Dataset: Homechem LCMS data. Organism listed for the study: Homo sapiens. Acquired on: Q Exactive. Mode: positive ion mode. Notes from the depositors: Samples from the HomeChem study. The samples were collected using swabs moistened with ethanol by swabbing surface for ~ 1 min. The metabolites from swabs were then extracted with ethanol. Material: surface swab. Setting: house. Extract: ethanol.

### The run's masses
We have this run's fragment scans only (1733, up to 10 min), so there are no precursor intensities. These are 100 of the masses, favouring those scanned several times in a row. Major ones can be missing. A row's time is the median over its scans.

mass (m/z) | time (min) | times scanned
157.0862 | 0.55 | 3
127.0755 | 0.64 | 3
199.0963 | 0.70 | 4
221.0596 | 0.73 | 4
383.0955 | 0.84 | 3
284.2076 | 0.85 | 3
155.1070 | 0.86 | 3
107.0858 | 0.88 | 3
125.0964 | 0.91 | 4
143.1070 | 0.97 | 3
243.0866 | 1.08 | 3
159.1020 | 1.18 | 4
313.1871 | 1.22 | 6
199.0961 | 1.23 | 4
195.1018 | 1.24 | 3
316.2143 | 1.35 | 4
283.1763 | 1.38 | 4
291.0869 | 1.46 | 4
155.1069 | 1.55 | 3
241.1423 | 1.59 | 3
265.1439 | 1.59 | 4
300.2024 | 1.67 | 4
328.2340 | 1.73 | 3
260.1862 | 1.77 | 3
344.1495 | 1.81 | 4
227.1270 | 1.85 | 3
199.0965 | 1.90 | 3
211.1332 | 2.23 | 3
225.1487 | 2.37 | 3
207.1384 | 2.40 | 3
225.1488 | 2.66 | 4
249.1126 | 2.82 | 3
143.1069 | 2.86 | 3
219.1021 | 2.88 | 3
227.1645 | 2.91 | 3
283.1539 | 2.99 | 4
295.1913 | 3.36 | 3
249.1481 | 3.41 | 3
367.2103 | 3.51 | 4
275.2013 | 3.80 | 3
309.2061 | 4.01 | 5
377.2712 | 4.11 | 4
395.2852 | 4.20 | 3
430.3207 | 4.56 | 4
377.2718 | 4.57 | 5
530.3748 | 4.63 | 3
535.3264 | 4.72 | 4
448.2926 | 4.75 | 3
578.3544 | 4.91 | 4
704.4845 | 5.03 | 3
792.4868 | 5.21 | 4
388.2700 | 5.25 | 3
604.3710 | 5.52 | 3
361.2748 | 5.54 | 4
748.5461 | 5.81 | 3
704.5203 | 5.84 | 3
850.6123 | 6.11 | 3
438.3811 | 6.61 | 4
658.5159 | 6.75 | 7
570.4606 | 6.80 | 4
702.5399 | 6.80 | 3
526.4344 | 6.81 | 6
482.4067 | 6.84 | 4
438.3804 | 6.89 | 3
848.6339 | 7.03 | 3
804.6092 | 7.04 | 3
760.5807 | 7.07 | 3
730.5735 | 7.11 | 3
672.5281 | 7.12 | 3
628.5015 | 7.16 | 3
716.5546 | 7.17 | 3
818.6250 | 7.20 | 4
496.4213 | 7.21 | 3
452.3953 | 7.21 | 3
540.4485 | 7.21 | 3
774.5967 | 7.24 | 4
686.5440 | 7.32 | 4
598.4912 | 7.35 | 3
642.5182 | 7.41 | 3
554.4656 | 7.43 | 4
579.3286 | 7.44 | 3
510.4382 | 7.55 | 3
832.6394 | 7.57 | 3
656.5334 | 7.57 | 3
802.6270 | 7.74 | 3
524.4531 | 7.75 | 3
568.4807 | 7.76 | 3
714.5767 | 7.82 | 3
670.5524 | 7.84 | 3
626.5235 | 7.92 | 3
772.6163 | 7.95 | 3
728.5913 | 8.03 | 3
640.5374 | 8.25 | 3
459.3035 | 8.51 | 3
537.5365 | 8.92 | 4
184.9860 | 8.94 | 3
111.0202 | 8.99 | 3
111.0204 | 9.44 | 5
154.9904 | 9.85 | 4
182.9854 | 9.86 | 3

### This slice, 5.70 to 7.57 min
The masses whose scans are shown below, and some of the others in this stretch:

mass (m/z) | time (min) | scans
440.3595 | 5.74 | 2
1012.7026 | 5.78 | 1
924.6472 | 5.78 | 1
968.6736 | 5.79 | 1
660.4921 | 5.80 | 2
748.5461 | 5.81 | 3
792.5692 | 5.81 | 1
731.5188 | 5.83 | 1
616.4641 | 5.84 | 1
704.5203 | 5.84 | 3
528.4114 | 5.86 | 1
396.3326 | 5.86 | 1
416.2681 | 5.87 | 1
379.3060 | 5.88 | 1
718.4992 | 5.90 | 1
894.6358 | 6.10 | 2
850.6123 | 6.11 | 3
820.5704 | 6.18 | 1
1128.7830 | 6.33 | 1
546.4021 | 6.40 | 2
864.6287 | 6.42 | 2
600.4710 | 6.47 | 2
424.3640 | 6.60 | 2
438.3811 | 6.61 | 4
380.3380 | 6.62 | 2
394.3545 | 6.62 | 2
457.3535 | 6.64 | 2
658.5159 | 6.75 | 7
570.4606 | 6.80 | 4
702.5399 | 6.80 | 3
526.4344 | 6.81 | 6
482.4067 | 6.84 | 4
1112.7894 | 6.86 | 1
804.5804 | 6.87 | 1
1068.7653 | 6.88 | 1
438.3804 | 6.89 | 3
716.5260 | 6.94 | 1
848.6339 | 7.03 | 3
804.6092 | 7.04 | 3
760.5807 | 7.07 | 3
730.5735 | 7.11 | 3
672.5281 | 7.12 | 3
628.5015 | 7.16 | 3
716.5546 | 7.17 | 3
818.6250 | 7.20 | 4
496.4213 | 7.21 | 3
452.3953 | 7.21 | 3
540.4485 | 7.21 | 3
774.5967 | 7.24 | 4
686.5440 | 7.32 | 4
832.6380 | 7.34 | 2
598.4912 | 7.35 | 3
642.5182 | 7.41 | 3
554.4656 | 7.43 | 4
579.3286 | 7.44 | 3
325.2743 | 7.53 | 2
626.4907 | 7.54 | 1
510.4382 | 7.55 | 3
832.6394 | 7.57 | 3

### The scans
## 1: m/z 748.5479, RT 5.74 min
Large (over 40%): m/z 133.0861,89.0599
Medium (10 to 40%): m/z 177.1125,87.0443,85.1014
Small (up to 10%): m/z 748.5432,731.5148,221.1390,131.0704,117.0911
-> Formula candidates: C40H79NO9P+, score 0.50. By mass alone: 133.0861 C6H13O3+, 117.0911 C6H13O2+, 89.0599 C4H9O2+, 87.0443 C4H7O2+, 85.1014 C6H13+.

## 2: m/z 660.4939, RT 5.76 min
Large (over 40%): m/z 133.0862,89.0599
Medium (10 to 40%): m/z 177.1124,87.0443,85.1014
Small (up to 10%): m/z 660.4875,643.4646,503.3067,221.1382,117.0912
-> [M+NH4]+ of C32H66O12; a weak lead is CCCCCCCCCCOCCOCCOCCOCCOCCOCCOCCOCCOCCOCCOCCO or something close to it. Confidence 0.60. Likely class: Organooxygen compounds.
Peak formulas, by exact mass:
  85.1014: C6H13+
  87.0443: C4H7O2+
  89.0599: C4H9O2+
  117.0912: C6H13O2+
  133.0862: C6H13O3+
  177.1124: C8H17O4+
  643.4646: C32H67O12+ (NH3 lost)
  660.4875: C32H70NO12+ (precursor)

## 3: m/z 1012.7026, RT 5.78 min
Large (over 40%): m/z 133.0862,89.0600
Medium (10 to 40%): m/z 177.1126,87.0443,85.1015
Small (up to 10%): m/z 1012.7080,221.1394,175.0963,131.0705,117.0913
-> C48H102NO20+; most likely C48H98O20 as [M+NH4]+. No structure assigned. Confidence 0.79.
Ranked candidates for C48H98O20 [M+NH4]+:
  CCCCCCCCCCOCCOCCOCCOCCOCCOCCOCCOCCOCCOCCOCCOCCOCCOCCOCCOCCOCCOCCOCCO, p=46%
  none of these, p=54%
Peak formulas, by exact mass:
  85.1015: C6H13+
  87.0443: C4H7O2+
  89.0600: C4H9O2+
  117.0913: C6H13O2+
  131.0705: C6H11O3+
  133.0862: C6H13O3+
  177.1126: C8H17O4+
  1012.7080: C48H102NO20+ (precursor)

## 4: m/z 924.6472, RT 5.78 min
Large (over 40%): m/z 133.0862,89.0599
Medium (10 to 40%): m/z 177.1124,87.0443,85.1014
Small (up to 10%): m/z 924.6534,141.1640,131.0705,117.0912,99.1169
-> [M+NH4]+ of C44H90O18; a weak lead is CCCCCCCCCCOCCOCCOCCOCCOCCOCCOCCOCCOCCOCCOCCOCCOCCOCCOCCOCCOCCO or something close to it. Confidence 0.52.
Ranked candidates for C44H90O18 [M+NH4]+:
  CCCCCCCCCCOCCOCCOCCOCCOCCOCCOCCOCCOCCOCCOCCOCCOCCOCCOCCOCCOCCO, p=41%
  none of these, p=59%
Peak formulas, by exact mass:
  85.1014: C6H13+
  87.0443: C4H7O2+
  89.0599: C4H9O2+
  117.0912: C6H13O2+
  131.0705: C6H11O3+
  133.0862: C6H13O3+
  177.1124: C8H17O4+
  924.6534: C44H94NO18+ (precursor)

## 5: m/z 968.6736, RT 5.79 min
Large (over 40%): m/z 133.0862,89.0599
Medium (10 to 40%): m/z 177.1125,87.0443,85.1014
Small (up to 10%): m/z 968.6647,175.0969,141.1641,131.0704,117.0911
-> C46H98NO19+; most likely C46H94O19 as [M+NH4]+. No structure assigned. Confidence 0.84.
Peak formulas, by exact mass:
  85.1014: C6H13+
  87.0443: C4H7O2+
  89.0599: C4H9O2+
  117.0911: C6H13O2+
  131.0704: C6H11O3+
  133.0862: C6H13O3+
  177.1125: C8H17O4+
  968.6647: C46H98NO19+ (precursor)

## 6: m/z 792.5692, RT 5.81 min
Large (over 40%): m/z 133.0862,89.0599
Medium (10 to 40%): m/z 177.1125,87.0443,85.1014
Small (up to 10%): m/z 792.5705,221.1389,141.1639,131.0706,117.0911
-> [M+NH4]+ of C38H78O15; a weak lead is CCCCCCCCCCOCCOCCOCCOCCOCCOCCOCCOCCOCCOCCOCCOCCOCCOCCO or something close to it. Confidence 0.70. Likely class: Organooxygen compounds.
Peak formulas, by exact mass:
  85.1014: C6H13+
  87.0443: C4H7O2+
  89.0599: C4H9O2+
  117.0911: C6H13O2+
  133.0862: C6H13O3+
  177.1125: C8H17O4+
  792.5705: C38H82NO15+ (precursor)

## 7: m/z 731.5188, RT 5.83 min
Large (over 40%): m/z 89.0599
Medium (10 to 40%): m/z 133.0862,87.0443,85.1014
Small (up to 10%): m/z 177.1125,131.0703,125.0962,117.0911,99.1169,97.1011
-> Ion formula probably C36H75O14+. This ion alone may not settle the call. Confidence 0.59.
Peak formulas, by exact mass:
  85.1014: C6H13+
  87.0443: C4H7O2+
  89.0599: C4H9O2+
  117.0911: C6H13O2+
  133.0862: C6H13O3+
  177.1125: C8H17O4+

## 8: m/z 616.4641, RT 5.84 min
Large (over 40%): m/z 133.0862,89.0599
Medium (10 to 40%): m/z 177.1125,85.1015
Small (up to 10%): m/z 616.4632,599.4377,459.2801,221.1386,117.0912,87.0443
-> [M+NH4]+ of C30H62O11; a weak lead is CCCCCCCCCCOCCOCCOCCOCCOCCOCCOCCOCCOCCOCCO or something close to it. Confidence 0.61. Likely class: Organooxygen compounds.
Peak formulas, by exact mass:
  85.1015: C6H13+
  87.0443: C4H7O2+
  89.0599: C4H9O2+
  117.0912: C6H13O2+
  133.0862: C6H13O3+
  177.1125: C8H17O4+
  459.2801: C20H43O11+
  599.4377: C30H63O11+ (NH3 lost)
  616.4632: C30H66NO11+ (precursor)

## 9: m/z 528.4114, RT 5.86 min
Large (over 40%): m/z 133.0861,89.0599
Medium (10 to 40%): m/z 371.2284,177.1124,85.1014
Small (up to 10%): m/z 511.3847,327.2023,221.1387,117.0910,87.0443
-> [M+NH4]+ of C26H54O9; a weak lead is CCCCCCCCCCOCCOCCOCCOCCOCCOCCOCCOCCO or something close to it. Confidence 0.70. Likely class: Organooxygen compounds.
Peak formulas, by exact mass:
  85.1014: C6H13+
  87.0443: C4H7O2+
  89.0599: C4H9O2+
  133.0861: C6H13O3+
  177.1124: C8H17O4+
  371.2284: C16H35O9+
  511.3847: C26H55O9+ (NH3 lost)

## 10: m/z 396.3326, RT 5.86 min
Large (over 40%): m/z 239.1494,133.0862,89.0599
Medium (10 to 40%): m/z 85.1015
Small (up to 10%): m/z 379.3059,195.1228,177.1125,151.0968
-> [M+NH4]+ of C20H42O6; a weak lead is 2-[2-[2-[2-(2-decoxyethoxy)ethoxy]ethoxy]ethoxy]ethanol, CCCCCCCCCCOCCOCCOCCOCCOCCO or something close to it. Confidence 0.50. Likely class: Organooxygen compounds.
Peak formulas, by exact mass:
  85.1015: C6H13+
  89.0599: C4H9O2+
  133.0862: C6H13O3+
  151.0968: C6H15O4+
  177.1125: C8H17O4+
  195.1228: C8H19O5+
  239.1494: C10H23O6+
  379.3059: C20H43O6+ (NH3 lost)

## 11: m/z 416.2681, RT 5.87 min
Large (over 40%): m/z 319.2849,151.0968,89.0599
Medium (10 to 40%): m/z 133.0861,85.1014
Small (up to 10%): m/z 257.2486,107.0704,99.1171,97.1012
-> [M+NH4]+ of C18H38O7S; probably 2-[2-(2-dodecoxyethoxy)ethoxy]ethyl hydrogen sulfate, CCCCCCCCCCCCOCCOCCOCCOS(=O)(=O)O or a near isomer. Confidence 0.70. Likely class: Organic sulfuric acids and derivatives.
Peak formulas, by exact mass:
  85.1014: C6H13+
  89.0599: C4H9O2+
  107.0704: C4H11O3+
  133.0861: C6H13O3+
  151.0968: C6H15O4+
  319.2849: C18H39O4+ (H3NO3S lost)

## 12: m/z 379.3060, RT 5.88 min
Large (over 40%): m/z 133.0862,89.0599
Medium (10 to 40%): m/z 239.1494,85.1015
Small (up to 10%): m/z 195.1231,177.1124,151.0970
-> Appears at about the same time as scan 10, and together they fit one molecule, C20H42O6, as [M+NH4]+ there and [M+H]+ here. [M+H]+ of C20H42O6; a weak lead is 2-[2-[2-[2-(2-decoxyethoxy)ethoxy]ethoxy]ethoxy]ethanol, CCCCCCCCCCOCCOCCOCCOCCOCCO or something close to it. Confidence 0.64. Likely class: Organooxygen compounds.
Peak formulas, by exact mass:
  85.1015: C6H13+
  89.0599: C4H9O2+
  133.0862: C6H13O3+
  177.1124: C8H17O4+
  239.1494: C10H23O6+

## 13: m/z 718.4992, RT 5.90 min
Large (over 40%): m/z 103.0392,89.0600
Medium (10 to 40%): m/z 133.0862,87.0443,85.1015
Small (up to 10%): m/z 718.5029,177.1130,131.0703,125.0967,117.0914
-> [M+NH4]+ of C34H68O14; a weak lead is CCCCCCCCCCOCCOCCOCCOCCOCCOCCOCCOCCOCCOCCOCCOCC(=O)O or something close to it. Confidence 0.69.
Peak formulas, by exact mass:
  85.1015: C6H13+
  87.0443: C4H7O2+
  89.0600: C4H9O2+
  103.0392: C4H7O3+
  117.0914: C6H13O2+
  125.0967: C8H13O+
  131.0703: C6H11O3+
  133.0862: C6H13O3+
  177.1130: C8H17O4+
  718.5029: C34H72NO14+ (precursor)

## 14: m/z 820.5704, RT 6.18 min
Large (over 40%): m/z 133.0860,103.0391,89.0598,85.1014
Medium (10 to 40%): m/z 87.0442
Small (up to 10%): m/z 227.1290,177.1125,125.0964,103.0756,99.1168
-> By mass alone: 133.0860 C6H13O3+, 125.0964 C8H13O+, 103.0756 C5H11O2+, 103.0391 C4H7O3+, 99.1168 C7H15+, 89.0598 C4H9O2+, 87.0442 C4H7O2+, 85.1014 C6H13+.

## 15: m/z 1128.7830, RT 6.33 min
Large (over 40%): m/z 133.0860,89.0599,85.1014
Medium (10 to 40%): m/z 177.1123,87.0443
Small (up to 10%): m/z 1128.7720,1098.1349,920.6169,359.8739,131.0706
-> [M+NH4]+ of C54H110O22; a weak lead is CCCCCCCCCCCCOCCOCCOCCOCCOCCOCCOCCOCCOCCOCCOCCOCCOCCOCCOCCOCCOCCOCCOCCOCCOCCO or something close to it. Confidence 0.51. Likely class: Organooxygen compounds.
Ranked candidates for C54H110O22 [M+NH4]+:
  CCCCCCCCCCCCOCCOCCOCCOCCOCCOCCOCCOCCOCCOCCOCCOCCOCCOCCOCCOCCOCCOCCOCCOCCOCCO, p=31%
  CCCCCCCCCCOCCOCCOCCOCCOCCOCCOCCOCCOCCOCCOCCOCCOCCOCCOCCOCCOCCOCCOCCOCCOCCOCC (in silico), p=4%
  CCCCCCCCCCCCOC(C)OCCOCCOCCOCCOCCOCCOCCOCCOCCOCCOCCOCCOCCOCCOCCOCCOCCOCCOCCOCCO (in silico), p=3%
  none of these, p=62%
Peak formulas, by exact mass:
  85.1014: C6H13+
  87.0443: C4H7O2+
  89.0599: C4H9O2+
  131.0706: C6H11O3+
  133.0860: C6H13O3+
  177.1123: C8H17O4+
  1128.7720: C54H114NO22+ (precursor)

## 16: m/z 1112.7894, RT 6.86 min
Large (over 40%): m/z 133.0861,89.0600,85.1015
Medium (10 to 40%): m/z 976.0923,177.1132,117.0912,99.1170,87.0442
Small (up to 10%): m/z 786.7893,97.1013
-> [M+NH4]+ of C54H110O21; a weak lead is CCCCCCCCCCCCCCOCCOCCOCCOCCOCCOCCOCCOCCOCCOCCOCCOCCOCCOCCOCCOCCOCCOCCOCCOCCO or something close to it. Confidence 0.67. Likely class: Organooxygen compounds.
Peak formulas, by exact mass:
  85.1015: C6H13+
  87.0442: C4H7O2+
  89.0600: C4H9O2+
  97.1013: C7H13+
  99.1170: C7H15+
  117.0912: C6H13O2+
  133.0861: C6H13O3+
  177.1132: C8H17O4+

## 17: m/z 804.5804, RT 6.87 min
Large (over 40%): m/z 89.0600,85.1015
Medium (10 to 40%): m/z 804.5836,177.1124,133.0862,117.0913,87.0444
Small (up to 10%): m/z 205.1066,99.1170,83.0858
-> By mass alone: 133.0862 C6H13O3+, 117.0913 C6H13O2+, 99.1170 C7H15+, 89.0600 C4H9O2+, 87.0444 C4H7O2+, 85.1015 C6H13+, 83.0858 C6H11+.

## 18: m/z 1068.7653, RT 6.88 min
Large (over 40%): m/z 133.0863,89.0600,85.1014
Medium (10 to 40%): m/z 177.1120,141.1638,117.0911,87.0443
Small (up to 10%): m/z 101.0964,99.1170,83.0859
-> [M+NH4]+ of C52H106O20; a weak lead is CCCCCCCCCCCCCCOCCOCCOCCOCCOCCOCCOCCOCCOCCOCCOCCOCCOCCOCCOCCOCCOCCOCCOCCO or something close to it. Confidence 0.51.
Ranked candidates for C52H106O20 [M+NH4]+:
  CCCCCCCCCCCCCCOCCOCCOCCOCCOCCOCCOCCOCCOCCOCCOCCOCCOCCOCCOCCOCCOCCOCCOCCO, p=34%
  none of these, p=66%
Peak formulas, by exact mass:
  83.0859: C6H11+
  85.1014: C6H13+
  87.0443: C4H7O2+
  89.0600: C4H9O2+
  99.1170: C7H15+
  101.0964: C6H13O+
  117.0911: C6H13O2+
  133.0863: C6H13O3+
  141.1638: C10H21+
  177.1120: C8H17O4+

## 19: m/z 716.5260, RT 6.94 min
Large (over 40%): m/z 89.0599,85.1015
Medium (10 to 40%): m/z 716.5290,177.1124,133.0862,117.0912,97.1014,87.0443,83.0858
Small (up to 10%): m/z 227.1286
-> Formula candidates: C39H75NO8P+, score 0.10. By mass alone: 133.0862 C6H13O3+, 117.0912 C6H13O2+, 97.1014 C7H13+, 89.0599 C4H9O2+, 87.0443 C4H7O2+, 85.1015 C6H13+, 83.0858 C6H11+.

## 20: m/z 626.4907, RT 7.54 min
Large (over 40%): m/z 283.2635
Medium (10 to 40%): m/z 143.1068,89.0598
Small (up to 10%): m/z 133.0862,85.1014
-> Formula candidates: C38H64N3O4+, score 0.46. By mass alone: 143.1068 C8H15O2+, 133.0862 C6H13O3+, 89.0598 C4H9O2+.

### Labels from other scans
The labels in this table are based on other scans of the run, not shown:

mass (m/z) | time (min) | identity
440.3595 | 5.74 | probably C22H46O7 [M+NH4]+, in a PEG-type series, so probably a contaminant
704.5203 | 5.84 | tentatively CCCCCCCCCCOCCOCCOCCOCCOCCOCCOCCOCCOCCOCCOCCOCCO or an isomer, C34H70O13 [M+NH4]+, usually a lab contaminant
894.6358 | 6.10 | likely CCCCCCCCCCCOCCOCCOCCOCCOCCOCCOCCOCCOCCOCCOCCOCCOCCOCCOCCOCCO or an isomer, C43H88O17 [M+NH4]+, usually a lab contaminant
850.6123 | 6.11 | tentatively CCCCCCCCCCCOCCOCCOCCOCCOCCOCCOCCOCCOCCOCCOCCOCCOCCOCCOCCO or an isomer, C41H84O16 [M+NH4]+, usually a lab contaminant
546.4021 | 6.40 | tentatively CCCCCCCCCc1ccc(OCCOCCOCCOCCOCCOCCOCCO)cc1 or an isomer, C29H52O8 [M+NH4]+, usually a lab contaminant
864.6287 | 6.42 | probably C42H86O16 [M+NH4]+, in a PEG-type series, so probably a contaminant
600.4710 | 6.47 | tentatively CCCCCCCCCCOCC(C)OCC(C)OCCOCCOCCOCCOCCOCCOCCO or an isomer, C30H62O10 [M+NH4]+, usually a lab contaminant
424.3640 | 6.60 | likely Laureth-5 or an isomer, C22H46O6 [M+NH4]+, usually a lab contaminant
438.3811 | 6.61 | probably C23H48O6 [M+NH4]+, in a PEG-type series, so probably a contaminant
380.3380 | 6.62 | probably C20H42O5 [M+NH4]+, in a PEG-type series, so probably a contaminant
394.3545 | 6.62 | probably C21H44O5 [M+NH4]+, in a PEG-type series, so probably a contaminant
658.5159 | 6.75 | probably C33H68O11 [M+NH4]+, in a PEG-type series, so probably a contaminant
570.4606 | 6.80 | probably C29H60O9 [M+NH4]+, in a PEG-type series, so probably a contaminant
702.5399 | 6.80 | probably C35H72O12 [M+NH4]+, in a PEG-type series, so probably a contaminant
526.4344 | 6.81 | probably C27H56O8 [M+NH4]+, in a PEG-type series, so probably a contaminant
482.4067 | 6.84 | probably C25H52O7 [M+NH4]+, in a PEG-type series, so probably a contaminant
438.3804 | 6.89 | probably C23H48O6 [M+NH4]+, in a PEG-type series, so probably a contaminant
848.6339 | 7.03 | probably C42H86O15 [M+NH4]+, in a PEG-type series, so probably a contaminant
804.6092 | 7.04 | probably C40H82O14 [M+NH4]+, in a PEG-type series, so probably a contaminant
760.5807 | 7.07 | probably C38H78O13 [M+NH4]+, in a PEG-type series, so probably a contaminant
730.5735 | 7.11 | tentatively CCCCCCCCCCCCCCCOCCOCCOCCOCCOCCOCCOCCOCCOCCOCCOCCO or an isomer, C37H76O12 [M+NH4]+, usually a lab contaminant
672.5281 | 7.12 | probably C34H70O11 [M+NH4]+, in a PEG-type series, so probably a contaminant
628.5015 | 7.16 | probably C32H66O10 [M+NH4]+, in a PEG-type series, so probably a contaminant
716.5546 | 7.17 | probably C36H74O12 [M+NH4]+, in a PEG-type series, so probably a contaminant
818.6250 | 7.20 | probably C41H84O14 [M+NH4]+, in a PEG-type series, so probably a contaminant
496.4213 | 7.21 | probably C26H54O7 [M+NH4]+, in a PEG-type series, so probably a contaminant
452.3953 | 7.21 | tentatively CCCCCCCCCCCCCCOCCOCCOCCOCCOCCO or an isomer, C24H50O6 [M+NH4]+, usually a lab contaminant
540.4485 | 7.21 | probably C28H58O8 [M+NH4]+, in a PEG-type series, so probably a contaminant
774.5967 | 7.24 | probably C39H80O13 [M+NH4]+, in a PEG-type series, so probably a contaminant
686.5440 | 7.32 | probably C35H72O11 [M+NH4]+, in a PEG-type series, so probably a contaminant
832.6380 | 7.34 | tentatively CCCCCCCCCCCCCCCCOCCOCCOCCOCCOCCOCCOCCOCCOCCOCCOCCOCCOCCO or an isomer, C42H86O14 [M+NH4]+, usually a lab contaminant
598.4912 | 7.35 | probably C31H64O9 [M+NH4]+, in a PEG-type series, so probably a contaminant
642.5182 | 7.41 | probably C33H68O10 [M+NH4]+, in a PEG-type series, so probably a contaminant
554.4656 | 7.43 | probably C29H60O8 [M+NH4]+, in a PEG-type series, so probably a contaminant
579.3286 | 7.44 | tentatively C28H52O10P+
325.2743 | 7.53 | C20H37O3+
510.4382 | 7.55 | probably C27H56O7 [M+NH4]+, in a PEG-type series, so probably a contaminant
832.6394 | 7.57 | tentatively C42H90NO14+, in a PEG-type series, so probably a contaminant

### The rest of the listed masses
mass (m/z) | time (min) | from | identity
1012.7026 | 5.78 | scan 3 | probably C48H98O20 [M+NH4]+
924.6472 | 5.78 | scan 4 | tentatively CCCCCCCCCCOCCOCCOCCOCCOCCOCCOCCOCCOCCOCCOCCOCCOCCOCCOCCOCCOCCO or an isomer, C44H90O18 [M+NH4]+, usually a lab contaminant
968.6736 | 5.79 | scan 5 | probably C46H94O19 [M+NH4]+
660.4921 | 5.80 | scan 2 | tentatively CCCCCCCCCCOCCOCCOCCOCCOCCOCCOCCOCCOCCOCCOCCO or an isomer, C32H66O12 [M+NH4]+, usually a lab contaminant
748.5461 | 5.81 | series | probably a PEG-type polymer or detergent, in a series with steps of C2H4O
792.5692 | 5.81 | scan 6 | tentatively CCCCCCCCCCOCCOCCOCCOCCOCCOCCOCCOCCOCCOCCOCCOCCOCCOCCO or an isomer, C38H78O15 [M+NH4]+, usually a lab contaminant
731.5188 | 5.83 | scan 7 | tentatively C36H75O14+
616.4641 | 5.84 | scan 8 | tentatively CCCCCCCCCCOCCOCCOCCOCCOCCOCCOCCOCCOCCOCCO or an isomer, C30H62O11 [M+NH4]+, usually a lab contaminant
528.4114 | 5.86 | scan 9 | tentatively CCCCCCCCCCOCCOCCOCCOCCOCCOCCOCCOCCO or an isomer, C26H54O9 [M+NH4]+, usually a lab contaminant
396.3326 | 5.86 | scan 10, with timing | probably [M+NH4]+ of the molecule that gives 379.3060 (C20H42O6), usually a lab contaminant
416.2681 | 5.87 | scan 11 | likely 2-[2-(2-dodecoxyethoxy)ethoxy]ethyl hydrogen sulfate or an isomer, C18H38O7S [M+NH4]+, usually a lab contaminant
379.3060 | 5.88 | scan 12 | tentatively 2-[2-[2-[2-(2-decoxyethoxy)ethoxy]ethoxy]ethoxy]ethanol or an isomer, C20H42O6 [M+H]+, usually a lab contaminant
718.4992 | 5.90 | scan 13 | tentatively CCCCCCCCCCOCCOCCOCCOCCOCCOCCOCCOCCOCCOCCOCCOCC(=O)O or an isomer, C34H68O14 [M+NH4]+, usually a lab contaminant
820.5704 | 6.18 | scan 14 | no label
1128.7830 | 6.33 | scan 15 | tentatively CCCCCCCCCCCCOCCOCCOCCOCCOCCOCCOCCOCCOCCOCCOCCOCCOCCOCCOCCOCCOCCOCCOCCOCCOCCO or an isomer, C54H110O22 [M+NH4]+, usually a lab contaminant
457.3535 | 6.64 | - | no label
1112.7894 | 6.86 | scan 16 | tentatively CCCCCCCCCCCCCCOCCOCCOCCOCCOCCOCCOCCOCCOCCOCCOCCOCCOCCOCCOCCOCCOCCOCCOCCOCCO or an isomer, C54H110O21 [M+NH4]+, usually a lab contaminant
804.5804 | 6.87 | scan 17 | no label
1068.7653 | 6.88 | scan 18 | tentatively CCCCCCCCCCCCCCOCCOCCOCCOCCOCCOCCOCCOCCOCCOCCOCCOCCOCCOCCOCCOCCOCCOCCOCCO or an isomer, C52H106O20 [M+NH4]+, usually a lab contaminant
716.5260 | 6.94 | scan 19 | no label
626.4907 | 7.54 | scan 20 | no label

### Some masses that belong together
- At 5.88 min, 2 masses probably come from one molecule, tentatively 2-[2-[2-[2-(2-decoxyethoxy)ethoxy]ethoxy]ethoxy]ethanol or an isomer (C20H42O6), usually a lab contaminant: 379.3060 [M+H]+ and 396.3326 [M+NH4]+.